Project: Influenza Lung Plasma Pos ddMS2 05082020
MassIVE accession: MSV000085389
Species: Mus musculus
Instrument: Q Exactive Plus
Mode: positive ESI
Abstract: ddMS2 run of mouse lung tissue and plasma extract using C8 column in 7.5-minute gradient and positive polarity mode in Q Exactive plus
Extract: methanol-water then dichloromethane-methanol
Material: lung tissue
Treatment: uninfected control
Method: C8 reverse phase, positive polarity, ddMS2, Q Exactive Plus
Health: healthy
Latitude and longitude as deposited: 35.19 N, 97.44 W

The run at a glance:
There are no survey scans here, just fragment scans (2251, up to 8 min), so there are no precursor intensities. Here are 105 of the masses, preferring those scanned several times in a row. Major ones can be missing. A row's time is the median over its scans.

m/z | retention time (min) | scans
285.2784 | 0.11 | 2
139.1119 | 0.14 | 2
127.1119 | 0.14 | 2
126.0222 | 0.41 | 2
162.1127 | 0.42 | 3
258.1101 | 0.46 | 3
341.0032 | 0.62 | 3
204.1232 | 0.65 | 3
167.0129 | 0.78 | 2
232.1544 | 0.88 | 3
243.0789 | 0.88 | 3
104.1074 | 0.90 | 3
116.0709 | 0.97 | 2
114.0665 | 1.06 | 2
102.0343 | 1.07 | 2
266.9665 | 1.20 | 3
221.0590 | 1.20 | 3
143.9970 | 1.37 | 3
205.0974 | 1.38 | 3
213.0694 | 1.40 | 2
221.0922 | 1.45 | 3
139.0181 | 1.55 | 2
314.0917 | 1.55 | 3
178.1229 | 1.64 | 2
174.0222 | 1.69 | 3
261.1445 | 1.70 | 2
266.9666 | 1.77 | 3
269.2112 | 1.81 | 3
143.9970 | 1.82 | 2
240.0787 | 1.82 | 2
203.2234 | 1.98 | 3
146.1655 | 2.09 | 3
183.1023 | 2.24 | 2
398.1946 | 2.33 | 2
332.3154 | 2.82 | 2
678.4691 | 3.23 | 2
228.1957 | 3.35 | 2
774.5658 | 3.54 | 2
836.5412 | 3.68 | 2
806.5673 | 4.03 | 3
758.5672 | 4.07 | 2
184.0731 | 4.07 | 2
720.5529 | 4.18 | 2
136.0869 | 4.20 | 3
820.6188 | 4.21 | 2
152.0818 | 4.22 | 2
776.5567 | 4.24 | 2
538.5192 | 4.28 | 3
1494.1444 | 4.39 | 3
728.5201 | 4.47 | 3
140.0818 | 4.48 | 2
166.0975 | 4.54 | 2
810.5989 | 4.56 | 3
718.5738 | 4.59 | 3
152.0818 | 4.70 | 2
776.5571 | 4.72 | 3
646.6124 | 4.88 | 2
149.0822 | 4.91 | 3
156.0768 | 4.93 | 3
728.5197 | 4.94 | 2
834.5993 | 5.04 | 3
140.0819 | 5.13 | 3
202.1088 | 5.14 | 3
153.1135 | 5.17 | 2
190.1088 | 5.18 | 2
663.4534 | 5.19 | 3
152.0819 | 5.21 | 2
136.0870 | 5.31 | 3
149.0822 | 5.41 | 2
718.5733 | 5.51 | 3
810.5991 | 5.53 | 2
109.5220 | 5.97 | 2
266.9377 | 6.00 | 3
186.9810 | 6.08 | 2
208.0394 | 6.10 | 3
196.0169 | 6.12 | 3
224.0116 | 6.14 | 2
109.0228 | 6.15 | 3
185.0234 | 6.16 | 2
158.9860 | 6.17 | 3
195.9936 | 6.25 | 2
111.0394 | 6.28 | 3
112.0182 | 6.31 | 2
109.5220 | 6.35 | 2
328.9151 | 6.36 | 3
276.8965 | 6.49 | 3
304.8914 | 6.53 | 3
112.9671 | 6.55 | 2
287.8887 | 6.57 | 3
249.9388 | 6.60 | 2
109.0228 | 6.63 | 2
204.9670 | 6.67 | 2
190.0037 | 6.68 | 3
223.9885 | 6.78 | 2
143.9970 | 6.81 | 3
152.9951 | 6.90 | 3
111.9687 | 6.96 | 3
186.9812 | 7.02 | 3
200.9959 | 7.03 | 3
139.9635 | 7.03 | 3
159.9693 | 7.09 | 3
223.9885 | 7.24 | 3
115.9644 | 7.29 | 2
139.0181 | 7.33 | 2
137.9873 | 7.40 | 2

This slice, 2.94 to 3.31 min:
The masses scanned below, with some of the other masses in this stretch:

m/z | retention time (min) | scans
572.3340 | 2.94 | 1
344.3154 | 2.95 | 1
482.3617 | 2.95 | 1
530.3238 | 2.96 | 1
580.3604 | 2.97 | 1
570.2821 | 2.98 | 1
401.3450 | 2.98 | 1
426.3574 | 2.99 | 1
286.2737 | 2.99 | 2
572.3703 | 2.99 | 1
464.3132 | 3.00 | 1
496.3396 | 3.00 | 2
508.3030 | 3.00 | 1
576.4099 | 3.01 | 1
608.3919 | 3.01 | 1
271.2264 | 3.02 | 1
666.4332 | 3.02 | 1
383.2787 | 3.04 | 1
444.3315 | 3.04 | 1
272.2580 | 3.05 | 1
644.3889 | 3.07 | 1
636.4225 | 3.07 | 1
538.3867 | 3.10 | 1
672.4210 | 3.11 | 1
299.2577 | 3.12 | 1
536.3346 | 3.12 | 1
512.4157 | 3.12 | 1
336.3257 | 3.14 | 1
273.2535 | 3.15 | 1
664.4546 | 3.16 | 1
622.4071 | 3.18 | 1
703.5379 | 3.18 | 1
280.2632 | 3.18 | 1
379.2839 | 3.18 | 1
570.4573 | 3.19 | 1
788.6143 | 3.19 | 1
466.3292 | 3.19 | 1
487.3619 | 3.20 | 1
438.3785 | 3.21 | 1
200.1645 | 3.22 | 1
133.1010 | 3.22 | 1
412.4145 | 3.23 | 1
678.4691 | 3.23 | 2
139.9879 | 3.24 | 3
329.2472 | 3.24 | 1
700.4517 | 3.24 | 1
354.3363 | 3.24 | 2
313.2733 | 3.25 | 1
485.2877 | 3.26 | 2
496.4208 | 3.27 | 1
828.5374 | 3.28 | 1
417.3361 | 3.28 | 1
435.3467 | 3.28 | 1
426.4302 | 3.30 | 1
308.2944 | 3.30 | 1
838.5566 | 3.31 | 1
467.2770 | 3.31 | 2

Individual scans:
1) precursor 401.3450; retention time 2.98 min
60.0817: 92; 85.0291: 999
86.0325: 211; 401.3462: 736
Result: Best ion formula, uncertain: C23H46NO4+. The selected precursor is its M+1 isotope peak.

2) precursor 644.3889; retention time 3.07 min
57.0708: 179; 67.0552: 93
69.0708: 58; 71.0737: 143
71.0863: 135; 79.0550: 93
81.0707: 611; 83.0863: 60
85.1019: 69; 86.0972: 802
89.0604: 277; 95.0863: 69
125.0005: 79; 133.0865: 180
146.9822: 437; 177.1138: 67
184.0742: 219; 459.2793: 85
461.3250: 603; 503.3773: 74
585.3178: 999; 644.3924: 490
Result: Composition C31H60NNaO9P+; not identified further.
Fragment ions:
- m/z 644.3924 C31H60NNaO9P+ (precursor)
- m/z 585.3178 C28H51NaO9P+ (C3H9N lost)
- m/z 461.3250 C26H46NaO5+
- m/z 146.9822 C2H5NaO4P+
- m/z 95.0863 C7H11+
- m/z 86.0972 C5H12N+
- m/z 85.1019 C6H13+
- m/z 83.0863 C6H11+
- m/z 81.0707 C6H9+
- m/z 79.0550 C6H7+
- m/z 71.0863 C5H11+
- m/z 69.0708 C5H9+
- m/z 67.0552 C5H7+
- m/z 57.0708 C4H9+

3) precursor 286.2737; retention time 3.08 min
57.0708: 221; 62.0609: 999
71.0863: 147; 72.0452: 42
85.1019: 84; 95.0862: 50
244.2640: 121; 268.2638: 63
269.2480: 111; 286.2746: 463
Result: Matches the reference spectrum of Pentadecanoyl Ethanolamide. Formula C17H35NO2, ion [M+H]+, structure CCCCCCCCCCCCCCC(=O)NCCO. Lipid shorthand: NAE 15:0. The spectrum does not place double bonds or branches.
Fragment ions:
- m/z 286.2746 C17H36NO2+ (precursor)
- m/z 269.2480 C17H33O2+ (NH3 lost)
- m/z 95.0862 C7H11+
- m/z 85.1019 C6H13+
- m/z 71.0863 C5H11+
- m/z 62.0609 C2H8NO+
- m/z 57.0708 C4H9+

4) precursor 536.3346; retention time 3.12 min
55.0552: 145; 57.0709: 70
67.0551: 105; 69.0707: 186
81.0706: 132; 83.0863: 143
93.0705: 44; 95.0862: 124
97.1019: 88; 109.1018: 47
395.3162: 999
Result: Composition C26H51NO8P+; not identified further. Class: Glycerophospholipids.
Fragment ions:
- m/z 395.3162 C24H43O4+
- m/z 109.1018 C8H13+
- m/z 97.1019 C7H13+
- m/z 95.0862 C7H11+
- m/z 93.0705 C7H9+
- m/z 83.0863 C6H11+
- m/z 81.0706 C6H9+
- m/z 69.0707 C5H9+
- m/z 67.0551 C5H7+
- m/z 57.0709 C4H9+
- m/z 55.0552 C4H7+

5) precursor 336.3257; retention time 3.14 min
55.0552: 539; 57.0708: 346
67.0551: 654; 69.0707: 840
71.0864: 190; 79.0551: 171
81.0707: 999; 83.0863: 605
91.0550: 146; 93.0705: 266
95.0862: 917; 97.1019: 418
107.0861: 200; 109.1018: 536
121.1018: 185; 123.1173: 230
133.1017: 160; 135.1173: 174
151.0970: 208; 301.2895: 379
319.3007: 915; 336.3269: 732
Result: Composition C22H42NO+; not identified further.
Fragment ions:
- m/z 336.3269 C22H42NO+ (precursor)
- m/z 319.3007 C22H39O+ (NH3 lost)
- m/z 301.2895 C22H37+ (H2O + NH3 lost)
- m/z 135.1173 C10H15+
- m/z 133.1017 C10H13+
- m/z 123.1173 C9H15+
- m/z 121.1018 C9H13+
- m/z 109.1018 C8H13+
- m/z 107.0861 C8H11+
- m/z 97.1019 C7H13+
- m/z 95.0862 C7H11+
- m/z 93.0705 C7H9+
- m/z 91.0550 C7H7+
- m/z 83.0863 C6H11+
- m/z 81.0707 C6H9+
- m/z 79.0551 C6H7+
- m/z 71.0864 C5H11+
- m/z 69.0707 C5H9+
- m/z 67.0551 C5H7+
- m/z 57.0708 C4H9+
- m/z 55.0552 C4H7+

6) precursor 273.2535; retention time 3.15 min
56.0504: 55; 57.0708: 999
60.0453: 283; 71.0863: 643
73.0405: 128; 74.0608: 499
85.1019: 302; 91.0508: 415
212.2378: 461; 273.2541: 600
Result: Best ion formula, uncertain: C15H33N2O2+. Class: Organonitrogen compounds.
Fragment ions:
- m/z 273.2541 C15H33N2O2+ (precursor)
- m/z 212.2378 C14H30N+ (CH3NO2 lost)
- m/z 91.0508 C2H7N2O2+
- m/z 85.1019 C6H13+
- m/z 74.0608 C3H8NO+
- m/z 73.0405 C2H5N2O+
- m/z 71.0863 C5H11+
- m/z 60.0453 C2H6NO+
- m/z 57.0708 C4H9+
- m/z 56.0504 C3H6N+

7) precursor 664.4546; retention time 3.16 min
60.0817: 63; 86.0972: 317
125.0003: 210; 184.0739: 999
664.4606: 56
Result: Likely the lipid PC 26:1;O (C34H66NO9P, [M+H]+).
Fragment ions:
- m/z 664.4606 C34H67NO9P+ (precursor)
- m/z 184.0739 C5H15NO4P+
- m/z 125.0003 C2H6O4P+
- m/z 86.0972 C5H12N+
- m/z 60.0817 C3H10N+

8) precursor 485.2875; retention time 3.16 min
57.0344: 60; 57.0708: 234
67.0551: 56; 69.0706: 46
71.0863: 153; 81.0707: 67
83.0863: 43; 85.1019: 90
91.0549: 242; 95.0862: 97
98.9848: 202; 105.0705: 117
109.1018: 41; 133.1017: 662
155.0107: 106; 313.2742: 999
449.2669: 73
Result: A weak lead: LPG 16:0, C22H45O9P, [M+H]+.
Fragment ions:
- m/z 449.2669 C22H42O7P+ (2 H2O lost)
- m/z 313.2742 C19H37O3+
- m/z 155.0107 C3H8O5P+
- m/z 133.1017 C10H13+
- m/z 109.1018 C8H13+
- m/z 105.0705 C8H9+
- m/z 98.9848 H4O4P+
- m/z 95.0862 C7H11+
- m/z 91.0549 C7H7+
- m/z 85.1019 C6H13+
- m/z 83.0863 C6H11+
- m/z 81.0707 C6H9+
- m/z 71.0863 C5H11+
- m/z 69.0706 C5H9+
- m/z 67.0551 C5H7+
- m/z 57.0708 C4H9+
- m/z 57.0344 C3H5O+

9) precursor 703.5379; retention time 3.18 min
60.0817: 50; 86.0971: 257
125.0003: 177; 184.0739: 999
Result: A weak lead: SM 33:2;O3, C38H75N2O7P, [M+H]+.
Fragment ions:
- m/z 184.0739 C5H15NO4P+
- m/z 125.0003 C2H6O4P+
- m/z 86.0971 C5H12N+
- m/z 60.0817 C3H10N+

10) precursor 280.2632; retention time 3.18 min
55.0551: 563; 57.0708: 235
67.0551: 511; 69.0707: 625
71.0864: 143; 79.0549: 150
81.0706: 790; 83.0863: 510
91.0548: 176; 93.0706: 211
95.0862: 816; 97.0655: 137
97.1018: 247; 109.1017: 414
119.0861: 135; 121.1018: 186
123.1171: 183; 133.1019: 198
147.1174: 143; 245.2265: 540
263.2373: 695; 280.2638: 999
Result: A weak lead: FA 18:2 amide, C18H33NO, [M+H]+.
Fragment ions:
- m/z 280.2638 C18H34NO+ (precursor)
- m/z 263.2373 C18H31O+ (NH3 lost)
- m/z 147.1174 C11H15+
- m/z 133.1019 C10H13+
- m/z 123.1171 C9H15+
- m/z 121.1018 C9H13+
- m/z 119.0861 C9H11+
- m/z 109.1017 C8H13+
- m/z 97.1018 C7H13+
- m/z 97.0655 C6H9O+
- m/z 95.0862 C7H11+
- m/z 93.0706 C7H9+
- m/z 91.0548 C7H7+
- m/z 83.0863 C6H11+
- m/z 81.0706 C6H9+
- m/z 79.0549 C6H7+
- m/z 71.0864 C5H11+
- m/z 69.0707 C5H9+
- m/z 67.0551 C5H7+
- m/z 57.0708 C4H9+
- m/z 55.0551 C4H7+

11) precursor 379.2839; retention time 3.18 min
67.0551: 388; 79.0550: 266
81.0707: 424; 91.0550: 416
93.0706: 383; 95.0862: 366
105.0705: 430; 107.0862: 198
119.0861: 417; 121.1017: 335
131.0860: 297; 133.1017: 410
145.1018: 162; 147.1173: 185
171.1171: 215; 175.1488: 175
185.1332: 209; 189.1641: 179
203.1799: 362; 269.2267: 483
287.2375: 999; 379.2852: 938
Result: A weak lead: MG 20:4, C23H38O4, [M+H]+.
Fragment ions:
- m/z 379.2852 C23H39O4+ (precursor)
- m/z 287.2375 C20H31O+ (C3H8O3 lost)
- m/z 203.1799 C15H23+
- m/z 189.1641 C14H21+
- m/z 185.1332 C14H17+
- m/z 175.1488 C13H19+
- m/z 171.1171 C13H15+
- m/z 147.1173 C11H15+
- m/z 145.1018 C11H13+
- m/z 133.1017 C10H13+
- m/z 131.0860 C10H11+
- m/z 121.1017 C9H13+
- m/z 119.0861 C9H11+
- m/z 107.0862 C8H11+
- m/z 105.0705 C8H9+
- m/z 95.0862 C7H11+
- m/z 93.0706 C7H9+
- m/z 91.0550 C7H7+
- m/z 81.0707 C6H9+
- m/z 79.0550 C6H7+
- m/z 67.0551 C5H7+

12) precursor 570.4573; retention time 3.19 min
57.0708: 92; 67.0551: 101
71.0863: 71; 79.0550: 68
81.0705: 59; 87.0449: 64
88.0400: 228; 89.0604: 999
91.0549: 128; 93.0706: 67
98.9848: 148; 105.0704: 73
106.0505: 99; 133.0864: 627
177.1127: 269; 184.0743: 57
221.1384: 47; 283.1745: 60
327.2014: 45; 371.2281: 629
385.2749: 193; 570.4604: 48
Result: Best ion formula, uncertain: C29H64NO9+.
Fragment ions:
- m/z 570.4604 C29H64NO9+ (precursor)
- m/z 177.1127 C8H17O4+
- m/z 133.0864 C6H13O3+
- m/z 105.0704 C8H9+
- m/z 93.0706 C7H9+
- m/z 91.0549 C7H7+
- m/z 89.0604 C4H9O2+
- m/z 87.0449 C4H7O2+
- m/z 81.0705 C6H9+
- m/z 79.0550 C6H7+
- m/z 71.0863 C5H11+
- m/z 67.0551 C5H7+
- m/z 57.0708 C4H9+

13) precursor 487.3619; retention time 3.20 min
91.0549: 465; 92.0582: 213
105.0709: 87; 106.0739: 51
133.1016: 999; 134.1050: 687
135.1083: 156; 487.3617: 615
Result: Best ion formula, uncertain: C25H52NaO7+. Another ion of the same compound would help confirm this.
Fragment ions:
- m/z 487.3617 C25H52NaO7+ (precursor)
- m/z 133.1016 C10H13+
- m/z 105.0709 C8H9+
- m/z 91.0549 C7H7+

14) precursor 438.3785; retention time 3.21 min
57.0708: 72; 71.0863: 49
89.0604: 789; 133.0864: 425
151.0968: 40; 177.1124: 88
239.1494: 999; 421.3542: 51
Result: Ion C23H52NO6+, likely [M+NH4]+ of C23H48O6; structure open.
Possible structures for C23H48O6 [M+NH4]+ (probability):
- 2-[2-[2-[2-(2-tridecoxyethoxy)ethoxy]ethoxy]ethoxy]ethanol, CCCCCCCCCCCCCOCCOCCOCCOCCOCCO 20%
- CCCCCCCCCCCC(C)OCCOCCOCCOCCOCCO (in silico) 11%
- not listed 69%
Fragment ions:
- m/z 421.3542 C23H49O6+ (NH3 lost)
- m/z 239.1494 C10H23O6+
- m/z 151.0968 C6H15O4+
- m/z 71.0863 C5H11+
- m/z 57.0708 C4H9+

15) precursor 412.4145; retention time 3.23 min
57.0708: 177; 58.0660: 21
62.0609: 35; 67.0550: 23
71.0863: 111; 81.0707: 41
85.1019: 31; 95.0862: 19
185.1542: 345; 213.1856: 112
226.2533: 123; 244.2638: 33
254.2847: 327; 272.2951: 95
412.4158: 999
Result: Best ion formula, uncertain: C26H54NO2+.
Fragment ions:
- m/z 412.4158 C26H54NO2+ (precursor)
- m/z 254.2847 C17H36N+
- m/z 226.2533 C15H32N+
- m/z 213.1856 C13H25O2+
- m/z 185.1542 C11H21O2+
- m/z 95.0862 C7H11+
- m/z 85.1019 C6H13+
- m/z 81.0707 C6H9+
- m/z 71.0863 C5H11+
- m/z 67.0550 C5H7+
- m/z 62.0609 C2H8NO+
- m/z 58.0660 C3H8N+
- m/z 57.0708 C4H9+

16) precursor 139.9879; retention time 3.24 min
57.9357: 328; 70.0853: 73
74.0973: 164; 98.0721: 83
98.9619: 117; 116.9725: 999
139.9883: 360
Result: Probably not a sample metabolite as such: nickel adduct ion, NiC4H6N2+.

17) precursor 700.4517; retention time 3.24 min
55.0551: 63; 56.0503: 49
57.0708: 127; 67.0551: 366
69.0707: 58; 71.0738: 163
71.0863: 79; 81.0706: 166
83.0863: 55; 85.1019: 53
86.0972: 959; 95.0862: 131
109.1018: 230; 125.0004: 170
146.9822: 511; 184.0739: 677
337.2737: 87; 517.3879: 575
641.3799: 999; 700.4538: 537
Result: Likely the lipid PC 27:1;O (C35H68NO9P, [M+Na]+).
Fragment ions:
- m/z 700.4538 C35H68NNaO9P+ (precursor)
- m/z 641.3799 C32H59NaO9P+ (C3H9N lost)
- m/z 517.3879 C30H54NaO5+
- m/z 337.2737 C19H38NaO3+
- m/z 146.9822 C2H5NaO4P+
- m/z 109.1018 C8H13+
- m/z 95.0862 C7H11+
- m/z 86.0972 C5H12N+
- m/z 85.1019 C6H13+
- m/z 83.0863 C6H11+
- m/z 81.0706 C6H9+
- m/z 71.0863 C5H11+
- m/z 69.0707 C5H9+
- m/z 67.0551 C5H7+
- m/z 57.0708 C4H9+
- m/z 56.0503 C3H6N+
- m/z 55.0551 C4H7+

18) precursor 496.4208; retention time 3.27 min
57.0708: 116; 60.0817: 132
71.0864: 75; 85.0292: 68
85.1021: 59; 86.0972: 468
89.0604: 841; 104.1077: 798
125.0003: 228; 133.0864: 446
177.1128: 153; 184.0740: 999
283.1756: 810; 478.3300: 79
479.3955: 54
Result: By mass alone: 104.1077 C5H14NO+, 89.0604 C4H9O2+, 86.0972 C5H12N+, 85.1021 C6H13+, 85.0292 C4H5O2+, 71.0864 C5H11+, 60.0817 C3H10N+, 57.0708 C4H9+.

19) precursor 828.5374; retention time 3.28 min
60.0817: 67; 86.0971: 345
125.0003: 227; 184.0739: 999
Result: Best ion formula, uncertain: C44H79NO11P+. Class: Glycerophospholipids.
Fragment ions:
- m/z 184.0739 C5H15NO4P+
- m/z 125.0003 C2H6O4P+
- m/z 86.0971 C5H12N+
- m/z 60.0817 C3H10N+

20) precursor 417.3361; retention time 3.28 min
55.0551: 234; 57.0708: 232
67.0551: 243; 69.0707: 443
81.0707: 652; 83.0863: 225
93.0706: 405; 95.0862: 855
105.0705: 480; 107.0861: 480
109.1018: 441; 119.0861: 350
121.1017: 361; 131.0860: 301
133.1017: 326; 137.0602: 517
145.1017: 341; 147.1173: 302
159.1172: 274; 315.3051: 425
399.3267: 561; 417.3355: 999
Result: Level 3: related to the [M+H-H2O]+ ion of 7alpha-Hydroxycholesterol, CC(C)CCCC(C)C1CCC2C3C(O)C=C4CC(O)CCC4(C)C3CCC12C, with +O2 (+31.9898 Da). Ion formula C27H45O3+. Probably two more oxygens; the site is not known. The scaffold is a hypothesis.
Fragment ions:
- m/z 417.3355 C27H45O3+ (precursor)
- m/z 399.3267 C27H43O2+ (H2O lost)
- m/z 159.1172 C12H15+
- m/z 147.1173 C11H15+
- m/z 145.1017 C11H13+
- m/z 137.0602 C8H9O2+
- m/z 133.1017 C10H13+
- m/z 131.0860 C10H11+
- m/z 121.1017 C9H13+
- m/z 119.0861 C9H11+
- m/z 109.1018 C8H13+
- m/z 107.0861 C8H11+
- m/z 105.0705 C8H9+
- m/z 95.0862 C7H11+
- m/z 93.0706 C7H9+
- m/z 83.0863 C6H11+
- m/z 81.0707 C6H9+
- m/z 69.0707 C5H9+
- m/z 67.0551 C5H7+
- m/z 57.0708 C4H9+
- m/z 55.0551 C4H7+

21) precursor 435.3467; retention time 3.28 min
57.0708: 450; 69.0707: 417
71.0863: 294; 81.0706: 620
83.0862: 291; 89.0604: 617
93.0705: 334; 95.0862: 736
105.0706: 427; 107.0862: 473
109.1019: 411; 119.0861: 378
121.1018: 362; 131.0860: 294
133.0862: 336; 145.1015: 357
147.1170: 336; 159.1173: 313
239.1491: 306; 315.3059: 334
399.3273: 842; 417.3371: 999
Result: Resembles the [M+H-H2O]+ spectrum of cholestan-6-oxo-3,5-diol (LMST01010126) (CC(C)CCCC(C)C1CCC2C3CC(=O)C4(O)CC(O)CCC4(C)C3CCC12C, m/z 401.3414); the precursor differs by +H2O2. That gives C27H47O4+. The scaffold is a hypothesis.
Fragment ions:
- m/z 417.3371 C27H45O3+ (H2O lost)
- m/z 399.3273 C27H43O2+ (2 H2O lost)
- m/z 159.1173 C12H15+
- m/z 147.1170 C11H15+
- m/z 145.1015 C11H13+
- m/z 131.0860 C10H11+
- m/z 121.1018 C9H13+
- m/z 119.0861 C9H11+
- m/z 109.1019 C8H13+
- m/z 107.0862 C8H11+
- m/z 105.0706 C8H9+
- m/z 95.0862 C7H11+
- m/z 93.0705 C7H9+
- m/z 83.0862 C6H11+
- m/z 81.0706 C6H9+
- m/z 71.0863 C5H11+
- m/z 69.0707 C5H9+
- m/z 57.0708 C4H9+

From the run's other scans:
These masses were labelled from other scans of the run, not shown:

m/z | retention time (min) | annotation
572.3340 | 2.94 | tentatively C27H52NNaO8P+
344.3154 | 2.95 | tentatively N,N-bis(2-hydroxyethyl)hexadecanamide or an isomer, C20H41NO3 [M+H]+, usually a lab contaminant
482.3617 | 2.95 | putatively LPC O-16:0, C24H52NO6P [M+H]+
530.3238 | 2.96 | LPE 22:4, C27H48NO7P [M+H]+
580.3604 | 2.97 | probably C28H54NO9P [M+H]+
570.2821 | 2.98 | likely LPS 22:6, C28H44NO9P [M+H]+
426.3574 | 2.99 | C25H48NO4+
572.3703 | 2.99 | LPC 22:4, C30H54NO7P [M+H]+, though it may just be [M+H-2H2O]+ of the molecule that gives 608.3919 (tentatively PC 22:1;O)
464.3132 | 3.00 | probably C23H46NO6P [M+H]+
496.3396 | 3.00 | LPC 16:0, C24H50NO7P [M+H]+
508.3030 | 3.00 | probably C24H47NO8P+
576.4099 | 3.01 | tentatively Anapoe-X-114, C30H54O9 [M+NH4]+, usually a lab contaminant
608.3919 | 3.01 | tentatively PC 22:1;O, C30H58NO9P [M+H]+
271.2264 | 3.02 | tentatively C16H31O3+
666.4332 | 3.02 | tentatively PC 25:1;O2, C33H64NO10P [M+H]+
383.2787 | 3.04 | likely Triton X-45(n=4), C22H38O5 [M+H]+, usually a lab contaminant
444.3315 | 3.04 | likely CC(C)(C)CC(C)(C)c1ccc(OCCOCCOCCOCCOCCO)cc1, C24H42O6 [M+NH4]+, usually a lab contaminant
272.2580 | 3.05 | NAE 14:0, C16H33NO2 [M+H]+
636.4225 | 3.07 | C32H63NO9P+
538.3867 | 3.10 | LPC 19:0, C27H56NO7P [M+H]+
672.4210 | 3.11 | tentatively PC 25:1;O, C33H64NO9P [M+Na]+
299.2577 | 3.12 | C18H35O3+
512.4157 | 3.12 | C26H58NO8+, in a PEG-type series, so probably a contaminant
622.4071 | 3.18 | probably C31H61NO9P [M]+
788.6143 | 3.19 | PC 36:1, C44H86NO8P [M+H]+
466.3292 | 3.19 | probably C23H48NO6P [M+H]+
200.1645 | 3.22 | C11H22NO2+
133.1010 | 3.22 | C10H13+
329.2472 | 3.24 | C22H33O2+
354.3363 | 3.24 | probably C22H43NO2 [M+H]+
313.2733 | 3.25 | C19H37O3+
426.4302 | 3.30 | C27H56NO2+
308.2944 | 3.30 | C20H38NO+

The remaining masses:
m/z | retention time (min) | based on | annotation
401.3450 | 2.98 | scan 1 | perhaps an isotope peak of C23H46NO4+
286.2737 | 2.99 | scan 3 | putatively Pentadecanoyl Ethanolamide or an isomer, C17H35NO2 [M+H]+
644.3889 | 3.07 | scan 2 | C31H60NNaO9P+
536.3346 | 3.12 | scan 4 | C26H51NO8P+
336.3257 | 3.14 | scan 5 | C22H42NO+
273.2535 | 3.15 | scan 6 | tentatively C15H33N2O2+
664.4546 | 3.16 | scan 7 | likely PC 26:1;O, C34H66NO9P [M+H]+
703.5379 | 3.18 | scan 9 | tentatively SM 33:2;O3, C38H75N2O7P [M+H]+
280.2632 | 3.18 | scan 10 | tentatively FA 18:2 amide, C18H33NO [M+H]+
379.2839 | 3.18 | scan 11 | tentatively MG 20:4, C23H38O4 [M+H]+
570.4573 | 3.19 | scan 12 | tentatively C29H64NO9+
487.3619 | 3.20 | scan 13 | tentatively C25H52NaO7+
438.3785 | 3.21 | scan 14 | probably C23H48O6 [M+NH4]+
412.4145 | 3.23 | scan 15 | tentatively C26H54NO2+
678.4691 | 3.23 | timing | probably [M+H]+ of the molecule that gives 700.4517 (likely PC 27:1;O)
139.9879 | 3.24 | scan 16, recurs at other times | probably a nickel adduct ion (perhaps background, or a peak's tail)
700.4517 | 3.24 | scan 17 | likely PC 27:1;O, C35H68NO9P [M+Na]+
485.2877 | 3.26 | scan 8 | tentatively LPG 16:0, C22H45O9P [M+H]+
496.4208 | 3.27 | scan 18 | not assigned
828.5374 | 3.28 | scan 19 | tentatively C44H79NO11P+
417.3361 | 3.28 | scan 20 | C27H45O3+
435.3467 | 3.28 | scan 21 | C27H47O4+
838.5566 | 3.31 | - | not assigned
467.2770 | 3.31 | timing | probably [M+H-H2O]+ of the molecule that gives 485.2877 (tentatively LPG 16:0)

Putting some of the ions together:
- At 3.24 min, 2 masses probably come from one molecule, likely PC 27:1;O (C35H68NO9P): 700.4517 [M+Na]+ and 678.4691 [M+H]+.
- At 3.26 min, 2 masses probably come from one molecule, tentatively LPG 16:0 (C22H45O9P): 485.2877 [M+H]+ and 467.2770 [M+H-H2O]+.